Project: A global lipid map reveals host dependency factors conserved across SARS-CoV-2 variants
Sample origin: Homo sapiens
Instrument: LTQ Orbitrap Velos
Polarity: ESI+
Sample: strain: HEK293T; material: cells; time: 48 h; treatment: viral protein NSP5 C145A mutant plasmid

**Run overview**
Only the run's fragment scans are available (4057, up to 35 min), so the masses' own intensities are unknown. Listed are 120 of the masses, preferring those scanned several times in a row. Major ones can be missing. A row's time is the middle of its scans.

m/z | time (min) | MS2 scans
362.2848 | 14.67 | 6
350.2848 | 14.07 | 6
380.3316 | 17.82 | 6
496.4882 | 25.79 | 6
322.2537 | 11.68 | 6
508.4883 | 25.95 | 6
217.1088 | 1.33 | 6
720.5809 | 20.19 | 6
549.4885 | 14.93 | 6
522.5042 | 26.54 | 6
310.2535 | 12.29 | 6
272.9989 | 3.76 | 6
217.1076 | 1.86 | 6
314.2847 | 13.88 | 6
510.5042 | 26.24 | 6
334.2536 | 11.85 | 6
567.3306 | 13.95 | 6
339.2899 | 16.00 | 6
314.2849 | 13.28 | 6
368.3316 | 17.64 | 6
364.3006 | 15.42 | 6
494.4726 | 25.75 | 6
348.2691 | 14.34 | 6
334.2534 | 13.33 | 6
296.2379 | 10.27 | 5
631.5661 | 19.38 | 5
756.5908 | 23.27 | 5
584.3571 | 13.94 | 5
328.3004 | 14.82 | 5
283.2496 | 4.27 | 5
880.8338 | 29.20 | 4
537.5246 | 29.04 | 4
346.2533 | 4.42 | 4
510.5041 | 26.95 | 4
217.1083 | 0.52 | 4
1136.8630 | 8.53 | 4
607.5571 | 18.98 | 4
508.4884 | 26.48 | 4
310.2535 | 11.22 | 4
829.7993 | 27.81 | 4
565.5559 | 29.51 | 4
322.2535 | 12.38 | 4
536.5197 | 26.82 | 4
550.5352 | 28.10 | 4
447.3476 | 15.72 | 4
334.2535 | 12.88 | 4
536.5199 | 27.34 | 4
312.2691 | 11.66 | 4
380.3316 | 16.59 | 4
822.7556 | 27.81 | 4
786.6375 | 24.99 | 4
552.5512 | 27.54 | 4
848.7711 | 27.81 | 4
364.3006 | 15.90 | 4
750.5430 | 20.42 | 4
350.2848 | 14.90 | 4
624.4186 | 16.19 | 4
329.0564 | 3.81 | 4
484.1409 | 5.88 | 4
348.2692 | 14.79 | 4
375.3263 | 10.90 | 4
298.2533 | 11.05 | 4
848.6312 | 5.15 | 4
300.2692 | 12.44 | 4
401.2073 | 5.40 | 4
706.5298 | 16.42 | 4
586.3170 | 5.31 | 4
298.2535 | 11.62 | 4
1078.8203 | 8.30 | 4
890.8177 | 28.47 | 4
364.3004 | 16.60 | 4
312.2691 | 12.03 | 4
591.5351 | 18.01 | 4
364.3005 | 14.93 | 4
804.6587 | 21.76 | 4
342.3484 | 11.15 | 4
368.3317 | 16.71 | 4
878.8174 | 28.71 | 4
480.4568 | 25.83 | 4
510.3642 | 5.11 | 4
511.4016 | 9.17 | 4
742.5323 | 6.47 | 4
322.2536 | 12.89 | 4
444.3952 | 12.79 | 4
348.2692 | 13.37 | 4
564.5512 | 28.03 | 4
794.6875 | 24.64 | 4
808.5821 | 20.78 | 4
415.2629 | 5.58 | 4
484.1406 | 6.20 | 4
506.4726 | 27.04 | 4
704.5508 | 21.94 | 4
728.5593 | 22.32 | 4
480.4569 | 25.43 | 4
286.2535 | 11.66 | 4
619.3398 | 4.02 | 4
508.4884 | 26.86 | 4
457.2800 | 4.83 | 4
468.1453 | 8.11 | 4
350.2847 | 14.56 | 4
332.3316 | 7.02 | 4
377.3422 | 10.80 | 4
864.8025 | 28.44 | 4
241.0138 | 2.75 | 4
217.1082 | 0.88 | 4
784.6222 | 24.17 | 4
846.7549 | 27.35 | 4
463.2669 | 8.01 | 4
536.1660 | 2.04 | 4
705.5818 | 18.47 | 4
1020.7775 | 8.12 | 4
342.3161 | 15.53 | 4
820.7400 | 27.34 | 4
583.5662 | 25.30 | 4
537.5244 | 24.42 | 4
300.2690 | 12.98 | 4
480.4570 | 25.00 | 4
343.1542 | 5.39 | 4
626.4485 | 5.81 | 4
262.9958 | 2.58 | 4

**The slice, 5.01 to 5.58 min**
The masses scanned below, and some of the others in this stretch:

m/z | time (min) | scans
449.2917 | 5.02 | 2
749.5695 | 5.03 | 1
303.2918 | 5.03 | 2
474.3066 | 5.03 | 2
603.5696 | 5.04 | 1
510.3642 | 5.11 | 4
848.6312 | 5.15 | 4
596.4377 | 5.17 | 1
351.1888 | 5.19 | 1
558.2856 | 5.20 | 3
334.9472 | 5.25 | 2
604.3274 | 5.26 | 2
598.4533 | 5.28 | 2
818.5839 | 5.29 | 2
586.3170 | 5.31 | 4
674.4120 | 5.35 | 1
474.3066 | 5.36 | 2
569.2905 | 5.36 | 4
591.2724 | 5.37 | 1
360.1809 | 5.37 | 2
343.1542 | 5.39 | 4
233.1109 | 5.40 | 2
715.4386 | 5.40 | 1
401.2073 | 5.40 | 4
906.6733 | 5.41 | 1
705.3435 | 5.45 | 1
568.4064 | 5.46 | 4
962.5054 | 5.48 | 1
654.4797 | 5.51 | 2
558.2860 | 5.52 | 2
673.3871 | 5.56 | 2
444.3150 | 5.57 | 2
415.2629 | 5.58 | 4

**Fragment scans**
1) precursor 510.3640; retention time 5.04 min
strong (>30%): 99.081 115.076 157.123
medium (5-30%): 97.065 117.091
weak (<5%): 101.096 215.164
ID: C25H52NO9+; most likely C25H48O9 as [M+NH4]+. No structure assigned.
Assigned peaks: 215.164 C12H23O3+; 157.123 C9H17O2+; 117.091 C6H13O2+; 115.076 C6H11O2+; 101.096 C6H13O+; 99.081 C6H11O+; 97.065 C6H9O+

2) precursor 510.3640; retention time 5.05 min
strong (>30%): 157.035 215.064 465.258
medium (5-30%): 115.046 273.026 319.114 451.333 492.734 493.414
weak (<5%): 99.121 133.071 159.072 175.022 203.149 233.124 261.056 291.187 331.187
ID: Ion formula C25H52NO9+; adduct and structure open. This scan alone may not settle the call.

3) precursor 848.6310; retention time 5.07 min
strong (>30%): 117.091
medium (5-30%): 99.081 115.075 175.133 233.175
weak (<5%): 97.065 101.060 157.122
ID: [M+NH4]+ of C42H86O15, probably CC(O)COC(C)COC(C)COC(C)COC(C)COC(C)COC(C)COC(C)COC(C)COC(C)COC(C)COC(C)COC(C)COC(C)CO. Class: Organooxygen compounds.
Assigned peaks: 233.175 C12H25O4+; 175.133 C9H19O3+; 157.122 C9H17O2+; 117.091 C6H13O2+; 115.075 C6H11O2+; 99.081 C6H11O+
Chance of each structure for C42H86O15 [M+NH4]+: CC(O)COC(C)COC(C)COC(C)COC(C)COC(C)COC(C)COC(C)COC(C)COC(C)COC(C)COC(C)COC(C)COC(C)CO (77%); none of these (23%)

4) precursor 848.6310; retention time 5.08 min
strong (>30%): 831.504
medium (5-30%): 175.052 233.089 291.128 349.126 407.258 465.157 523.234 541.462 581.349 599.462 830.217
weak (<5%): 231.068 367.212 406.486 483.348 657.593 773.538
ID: Ion formula C42H90NO15+; adduct and structure open. This scan alone may not settle the call. Much of the strong signal is not assigned to this ion.

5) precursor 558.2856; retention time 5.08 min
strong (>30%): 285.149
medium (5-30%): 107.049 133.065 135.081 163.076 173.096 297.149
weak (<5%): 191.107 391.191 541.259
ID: C34H40NO6+; most likely C34H36O6 as [M+NH4]+. No structure assigned.
Assigned peaks: 541.259 C34H37O6+ loss of NH3; 297.149 C19H21O3+; 285.149 C18H21O3+; 191.107 C12H15O2+; 173.096 C12H13O+; 163.076 C10H11O2+; 135.081 C9H11O+; 133.065 C9H9O+; 107.049 C7H7O+

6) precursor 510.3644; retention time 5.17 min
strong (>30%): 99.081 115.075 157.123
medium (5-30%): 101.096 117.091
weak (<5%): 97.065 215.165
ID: C25H52NO9+; most likely C25H48O9 as [M+NH4]+. No structure assigned.
Assigned peaks: 157.123 C9H17O2+; 117.091 C6H13O2+; 115.075 C6H11O2+; 101.096 C6H13O+; 99.081 C6H11O+; 97.065 C6H9O+

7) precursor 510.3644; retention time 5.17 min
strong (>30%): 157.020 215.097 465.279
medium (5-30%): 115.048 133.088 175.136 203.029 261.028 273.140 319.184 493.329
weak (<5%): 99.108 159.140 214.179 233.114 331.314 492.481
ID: Ion formula C25H52NO9+; adduct and structure open. This scan alone may not settle the call.

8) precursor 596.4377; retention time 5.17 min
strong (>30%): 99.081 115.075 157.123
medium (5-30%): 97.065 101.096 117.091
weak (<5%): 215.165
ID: C30H62NO10+; most likely C30H58O10 as [M+NH4]+. No structure assigned. Class: Organooxygen compounds.
Assigned peaks: 157.123 C9H17O2+; 117.091 C6H13O2+; 115.075 C6H11O2+; 101.096 C6H13O+; 99.081 C6H11O+; 97.065 C6H9O+
Chance of each structure for C30H58O10 [M+NH4]+: C=CCOCC(C)OCC(C)OCC(C)OCC(C)OCC(C)OCC(C)OCC(C)OCC(C)OCC1CO1 (in silico) (18%); none of these (82%)

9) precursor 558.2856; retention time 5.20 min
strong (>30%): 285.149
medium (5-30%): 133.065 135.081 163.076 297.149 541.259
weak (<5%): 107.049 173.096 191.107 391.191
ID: C34H40NO6+; most likely C34H36O6 as [M+NH4]+. No structure assigned.
Assigned peaks: 541.259 C34H37O6+ loss of NH3; 297.149 C19H21O3+; 285.149 C18H21O3+; 173.096 C12H13O+; 163.076 C10H11O2+; 135.081 C9H11O+; 133.065 C9H9O+; 107.049 C7H7O+

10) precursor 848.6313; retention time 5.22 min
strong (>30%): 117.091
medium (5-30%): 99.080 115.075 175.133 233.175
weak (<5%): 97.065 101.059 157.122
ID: [M+NH4]+ of C42H86O15, probably CC(O)COC(C)COC(C)COC(C)COC(C)COC(C)COC(C)COC(C)COC(C)COC(C)COC(C)COC(C)COC(C)COC(C)CO. Class: Organooxygen compounds.
Assigned peaks: 233.175 C12H25O4+; 175.133 C9H19O3+; 157.122 C9H17O2+; 117.091 C6H13O2+; 115.075 C6H11O2+; 99.080 C6H11O+
Chance of each structure for C42H86O15 [M+NH4]+: CC(O)COC(C)COC(C)COC(C)COC(C)COC(C)COC(C)COC(C)COC(C)COC(C)COC(C)COC(C)COC(C)COC(C)CO (77%); none of these (23%)

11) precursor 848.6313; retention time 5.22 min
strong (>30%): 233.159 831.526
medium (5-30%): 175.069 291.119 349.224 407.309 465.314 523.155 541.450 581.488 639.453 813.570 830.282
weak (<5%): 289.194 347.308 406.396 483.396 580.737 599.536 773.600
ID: Ion formula C42H90NO15+; adduct and structure open. This scan alone may not settle the call. Much of the strong signal is not assigned to this ion.

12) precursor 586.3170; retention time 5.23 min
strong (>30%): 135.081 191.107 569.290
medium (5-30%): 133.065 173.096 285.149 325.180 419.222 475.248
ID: Tentatively CC(C)(c1ccc(O)cc1)c1ccc(OCC(O)COc2ccc(C(C)(C)c3ccc(OCC4CO4)cc3)cc2)cc1 or a related isomer (C36H40O6, [M+NH4]+). Class: Benzene and substituted derivatives.
Assigned peaks: 569.290 C36H41O6+ loss of NH3; 475.248 C30H35O5+; 419.222 C27H31O4+; 325.180 C21H25O3+; 285.149 C18H21O3+; 191.107 C12H15O2+; 173.096 C12H13O+; 135.081 C9H11O+; 133.065 C9H9O+
Chance of each structure for C36H40O6 [M+NH4]+: CC(C)(c1ccc(O)cc1)c1ccc(OCC(O)COc2ccc(C(C)(C)c3ccc(OCC4CO4)cc3)cc2)cc1 (39%); CC1(C)c2ccc(cc2)OCC(O)COc2ccc(cc2)C(C)(C)c2ccc(cc2)OCC(O)COc2ccc1cc2 (32%); none of these (29%)

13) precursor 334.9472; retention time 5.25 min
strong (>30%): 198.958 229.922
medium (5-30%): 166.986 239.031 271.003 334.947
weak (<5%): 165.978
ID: Reads as inorganic or metal-containing ion.

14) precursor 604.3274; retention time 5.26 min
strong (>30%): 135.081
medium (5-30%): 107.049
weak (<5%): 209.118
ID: Tentatively CC(C)(c1ccc(O)cc1)c1ccc(OCC(O)COc2ccc(C(C)(C)c3ccc(OCC(O)CO)cc3)cc2)cc1 or a related isomer (C36H42O7, [M+NH4]+). Class: Benzene and substituted derivatives. This scan alone may not settle the call.
Assigned peaks: 135.081 C9H11O+; 107.049 C7H7O+
Chance of each structure for C36H42O7 [M+NH4]+: CC(C)(c1ccc(O)cc1)c1ccc(OCC(O)COc2ccc(C(C)(C)c3ccc(OCC(O)CO)cc3)cc2)cc1 (35%); CC(C)(c1ccc(OCC(O)CO)cc1)c1ccc(Oc2ccc(C(C)(C)c3ccc(OCC(O)CO)cc3)cc2)cc1 (7%); none of these (58%)

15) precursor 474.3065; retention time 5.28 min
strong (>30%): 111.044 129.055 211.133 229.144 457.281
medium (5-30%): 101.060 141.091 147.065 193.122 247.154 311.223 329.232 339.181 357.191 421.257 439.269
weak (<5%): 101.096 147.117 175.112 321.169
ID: Ion formula C24H44NO8+; adduct and structure open.
Assigned peaks: 457.281 C24H41O8+ loss of NH3; 439.269 C24H39O7+ loss of H2O + NH3; 421.257 C24H37O6+ loss of 2 H2O + NH3; 357.191 C18H29O7+; 329.232 C18H33O5+; 311.223 C18H31O4+; 247.154 C12H23O5+; 229.144 C12H21O4+; 211.133 C12H19O3+; 193.122 C12H17O2+; 147.117 C11H15+; 147.065 C6H11O4+; 141.091 C8H13O2+; 129.055 C6H9O3+; 111.044 C6H7O2+; 101.096 C6H13O+; 101.060 C5H9O2+

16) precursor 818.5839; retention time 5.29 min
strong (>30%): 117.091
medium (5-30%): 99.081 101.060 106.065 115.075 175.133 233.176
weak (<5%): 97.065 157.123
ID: Fragments with one fitting formula: 117.091 C6H13O2+, 115.075 C6H11O2+, 106.065 C7H8N+, 101.060 C5H9O2+, 99.081 C6H11O+.

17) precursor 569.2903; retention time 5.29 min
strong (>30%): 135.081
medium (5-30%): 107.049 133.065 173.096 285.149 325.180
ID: Tentatively CC(C)(c1ccc(O)cc1)c1ccc(OCC(O)COc2ccc(C(C)(C)c3ccc(OCC4CO4)cc3)cc2)cc1 or a related isomer (C36H40O6, [M+H]+). Class: Benzene and substituted derivatives.
Assigned peaks: 325.180 C21H25O3+; 285.149 C18H21O3+; 173.096 C12H13O+; 135.081 C9H11O+; 133.065 C9H9O+; 107.049 C7H7O+

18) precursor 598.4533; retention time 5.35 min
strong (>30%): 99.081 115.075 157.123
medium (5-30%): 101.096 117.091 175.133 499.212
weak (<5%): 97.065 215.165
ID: C30H64NO10+; most likely C30H60O10 as [M+NH4]+. No structure assigned. Class: Organooxygen compounds.
Assigned peaks: 215.165 C12H23O3+; 175.133 C9H19O3+; 157.123 C9H17O2+; 117.091 C6H13O2+; 115.075 C6H11O2+; 101.096 C6H13O+; 99.081 C6H11O+; 97.065 C6H9O+
Chance of each structure for C30H60O10 [M+NH4]+: C=CCOCC(C)OCC(C)OCC(C)OCC(C)OCC(C)OCC(C)OCC(C)OCC(C)OCC(C)O (in silico) (16%); C=CCOC(C)COC(C)COC(C)COC(C)COC(C)COC(C)COC(C)COC(C)COC(C)CO (in silico) (4%); 1,5,9,13,17,21,25,29,33,37-decaoxacyclotetracontane, C1COCCCOCCCOCCCOCCCOCCCOCCCOCCCOCCCOCCCOC1 (3%); none of these (77%)

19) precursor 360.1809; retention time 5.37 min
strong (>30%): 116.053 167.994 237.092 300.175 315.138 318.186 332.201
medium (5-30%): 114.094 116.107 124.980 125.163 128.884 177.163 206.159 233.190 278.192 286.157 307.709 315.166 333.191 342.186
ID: Ion formula probably C20H26NO5+. This scan alone may not settle the call.

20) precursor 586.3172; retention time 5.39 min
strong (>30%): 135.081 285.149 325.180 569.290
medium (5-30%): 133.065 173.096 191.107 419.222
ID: Tentatively CC(C)(c1ccc(O)cc1)c1ccc(OCC(O)COc2ccc(C(C)(C)c3ccc(OCC4CO4)cc3)cc2)cc1 or a related isomer (C36H40O6, [M+NH4]+).
Assigned peaks: 569.290 C36H41O6+ loss of NH3; 419.222 C27H31O4+; 325.180 C21H25O3+; 285.149 C18H21O3+; 191.107 C12H15O2+; 173.096 C12H13O+; 135.081 C9H11O+; 133.065 C9H9O+
Chance of each structure for C36H40O6 [M+NH4]+: CC(C)(c1ccc(O)cc1)c1ccc(OCC(O)COc2ccc(C(C)(C)c3ccc(OCC4CO4)cc3)cc2)cc1 (39%); CC1(C)c2ccc(cc2)OCC(O)COc2ccc(cc2)C(C)(C)c2ccc(cc2)OCC(O)COc2ccc1cc2 (32%); none of these (29%)

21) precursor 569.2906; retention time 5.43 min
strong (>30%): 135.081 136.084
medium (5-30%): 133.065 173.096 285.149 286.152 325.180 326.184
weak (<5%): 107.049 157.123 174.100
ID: Tentatively CC(C)(c1ccc(O)cc1)c1ccc(OCC(O)COc2ccc(C(C)(C)c3ccc(OCC4CO4)cc3)cc2)cc1 or a related isomer (C36H40O6, [M+H]+). Class: Benzene and substituted derivatives.
Assigned peaks: 325.180 C21H25O3+; 285.149 C18H21O3+; 173.096 C12H13O+; 135.081 C9H11O+; 133.065 C9H9O+; 107.049 C7H7O+

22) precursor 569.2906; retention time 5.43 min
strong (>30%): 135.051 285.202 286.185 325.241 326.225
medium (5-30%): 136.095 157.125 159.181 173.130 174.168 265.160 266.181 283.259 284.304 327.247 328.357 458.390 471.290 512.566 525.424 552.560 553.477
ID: Ion formula probably C36H41O6+. This scan alone may not settle the call. Much of the strong signal is not assigned to this ion.

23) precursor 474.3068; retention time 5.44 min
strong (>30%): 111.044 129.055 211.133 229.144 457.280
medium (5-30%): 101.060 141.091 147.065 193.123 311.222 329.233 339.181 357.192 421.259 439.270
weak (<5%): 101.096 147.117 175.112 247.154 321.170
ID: Ion formula C24H44NO8+; adduct and structure open.
Assigned peaks: 457.280 C24H41O8+ loss of NH3; 439.270 C24H39O7+ loss of H2O + NH3; 421.259 C24H37O6+ loss of 2 H2O + NH3; 357.192 C18H29O7+; 329.233 C18H33O5+; 311.222 C18H31O4+; 229.144 C12H21O4+; 211.133 C12H19O3+; 193.123 C12H17O2+; 147.065 C6H11O4+; 141.091 C8H13O2+; 129.055 C6H9O3+; 111.044 C6H7O2+; 101.060 C5H9O2+

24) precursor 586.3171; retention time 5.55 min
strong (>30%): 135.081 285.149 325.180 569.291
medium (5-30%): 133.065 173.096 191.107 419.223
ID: Tentatively CC(C)(c1ccc(O)cc1)c1ccc(OCC(O)COc2ccc(C(C)(C)c3ccc(OCC4CO4)cc3)cc2)cc1 or a related isomer (C36H40O6, [M+NH4]+).
Assigned peaks: 569.291 C36H41O6+ loss of NH3; 419.223 C27H31O4+; 325.180 C21H25O3+; 285.149 C18H21O3+; 191.107 C12H15O2+; 173.096 C12H13O+; 135.081 C9H11O+; 133.065 C9H9O+
Chance of each structure for C36H40O6 [M+NH4]+: CC(C)(c1ccc(O)cc1)c1ccc(OCC(O)COc2ccc(C(C)(C)c3ccc(OCC4CO4)cc3)cc2)cc1 (39%); CC1(C)c2ccc(cc2)OCC(O)COc2ccc(cc2)C(C)(C)c2ccc(cc2)OCC(O)COc2ccc1cc2 (32%); none of these (29%)

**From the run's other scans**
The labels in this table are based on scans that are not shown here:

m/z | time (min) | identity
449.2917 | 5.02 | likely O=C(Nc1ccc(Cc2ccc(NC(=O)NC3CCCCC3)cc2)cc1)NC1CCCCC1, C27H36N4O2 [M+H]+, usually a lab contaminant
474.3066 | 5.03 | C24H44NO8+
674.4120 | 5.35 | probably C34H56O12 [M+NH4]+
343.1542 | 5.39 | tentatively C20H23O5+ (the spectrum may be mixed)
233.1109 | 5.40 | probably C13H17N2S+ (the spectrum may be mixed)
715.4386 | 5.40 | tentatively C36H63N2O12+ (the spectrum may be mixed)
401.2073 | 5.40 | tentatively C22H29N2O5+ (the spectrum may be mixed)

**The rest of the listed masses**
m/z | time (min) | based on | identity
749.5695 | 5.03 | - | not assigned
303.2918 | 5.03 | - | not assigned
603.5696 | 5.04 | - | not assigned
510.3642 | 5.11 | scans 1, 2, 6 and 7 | probably C25H48O9 [M+NH4]+
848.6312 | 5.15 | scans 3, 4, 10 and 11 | likely CC(O)COC(C)COC(C)COC(C)COC(C)COC(C)COC(C)COC(C)COC(C)COC(C)COC(C)COC(C)COC(C)COC(C)CO, C42H86O15 [M+NH4]+, usually a lab contaminant
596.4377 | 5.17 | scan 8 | probably C30H58O10 [M+NH4]+
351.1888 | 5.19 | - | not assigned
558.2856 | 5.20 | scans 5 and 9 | probably C34H36O6 [M+NH4]+
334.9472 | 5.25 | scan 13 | probably an inorganic or metal-containing ion
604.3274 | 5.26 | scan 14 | tentatively CC(C)(c1ccc(O)cc1)c1ccc(OCC(O)COc2ccc(C(C)(C)c3ccc(OCC(O)CO)cc3)cc2)cc1 or an isomer, C36H42O7 [M+NH4]+, usually a lab contaminant
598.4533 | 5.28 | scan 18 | probably C30H60O10 [M+NH4]+
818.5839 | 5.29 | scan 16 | not assigned
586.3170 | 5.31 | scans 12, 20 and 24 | tentatively CC(C)(c1ccc(O)cc1)c1ccc(OCC(O)COc2ccc(C(C)(C)c3ccc(OCC4CO4)cc3)cc2)cc1 or an isomer, C36H40O6 [M+NH4]+, usually a lab contaminant
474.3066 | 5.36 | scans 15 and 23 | C24H44NO8+
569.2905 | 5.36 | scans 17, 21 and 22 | tentatively CC(C)(c1ccc(O)cc1)c1ccc(OCC(O)COc2ccc(C(C)(C)c3ccc(OCC4CO4)cc3)cc2)cc1 or an isomer, C36H40O6 [M+H]+, usually a lab contaminant
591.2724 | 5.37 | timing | probably [M+Na]+ of the molecule that gives 569.2905 (C36H40O6), usually a lab contaminant
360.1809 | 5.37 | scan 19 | tentatively C20H26NO5+
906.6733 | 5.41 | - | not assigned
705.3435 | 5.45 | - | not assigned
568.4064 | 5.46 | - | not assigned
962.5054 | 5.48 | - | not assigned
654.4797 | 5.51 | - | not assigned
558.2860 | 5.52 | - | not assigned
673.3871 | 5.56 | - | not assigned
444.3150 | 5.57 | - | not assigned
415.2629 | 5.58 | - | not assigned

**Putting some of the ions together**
- At 5.36 min, 2 masses probably come from one molecule, tentatively CC(C)(c1ccc(O)cc1)c1ccc(OCC(O)COc2ccc(C(C)(C)c3ccc(OCC4CO4)cc3)cc2)cc1 or an isomer (C36H40O6), usually a lab contaminant: 569.2905 [M+H]+ and 591.2724 [M+Na]+.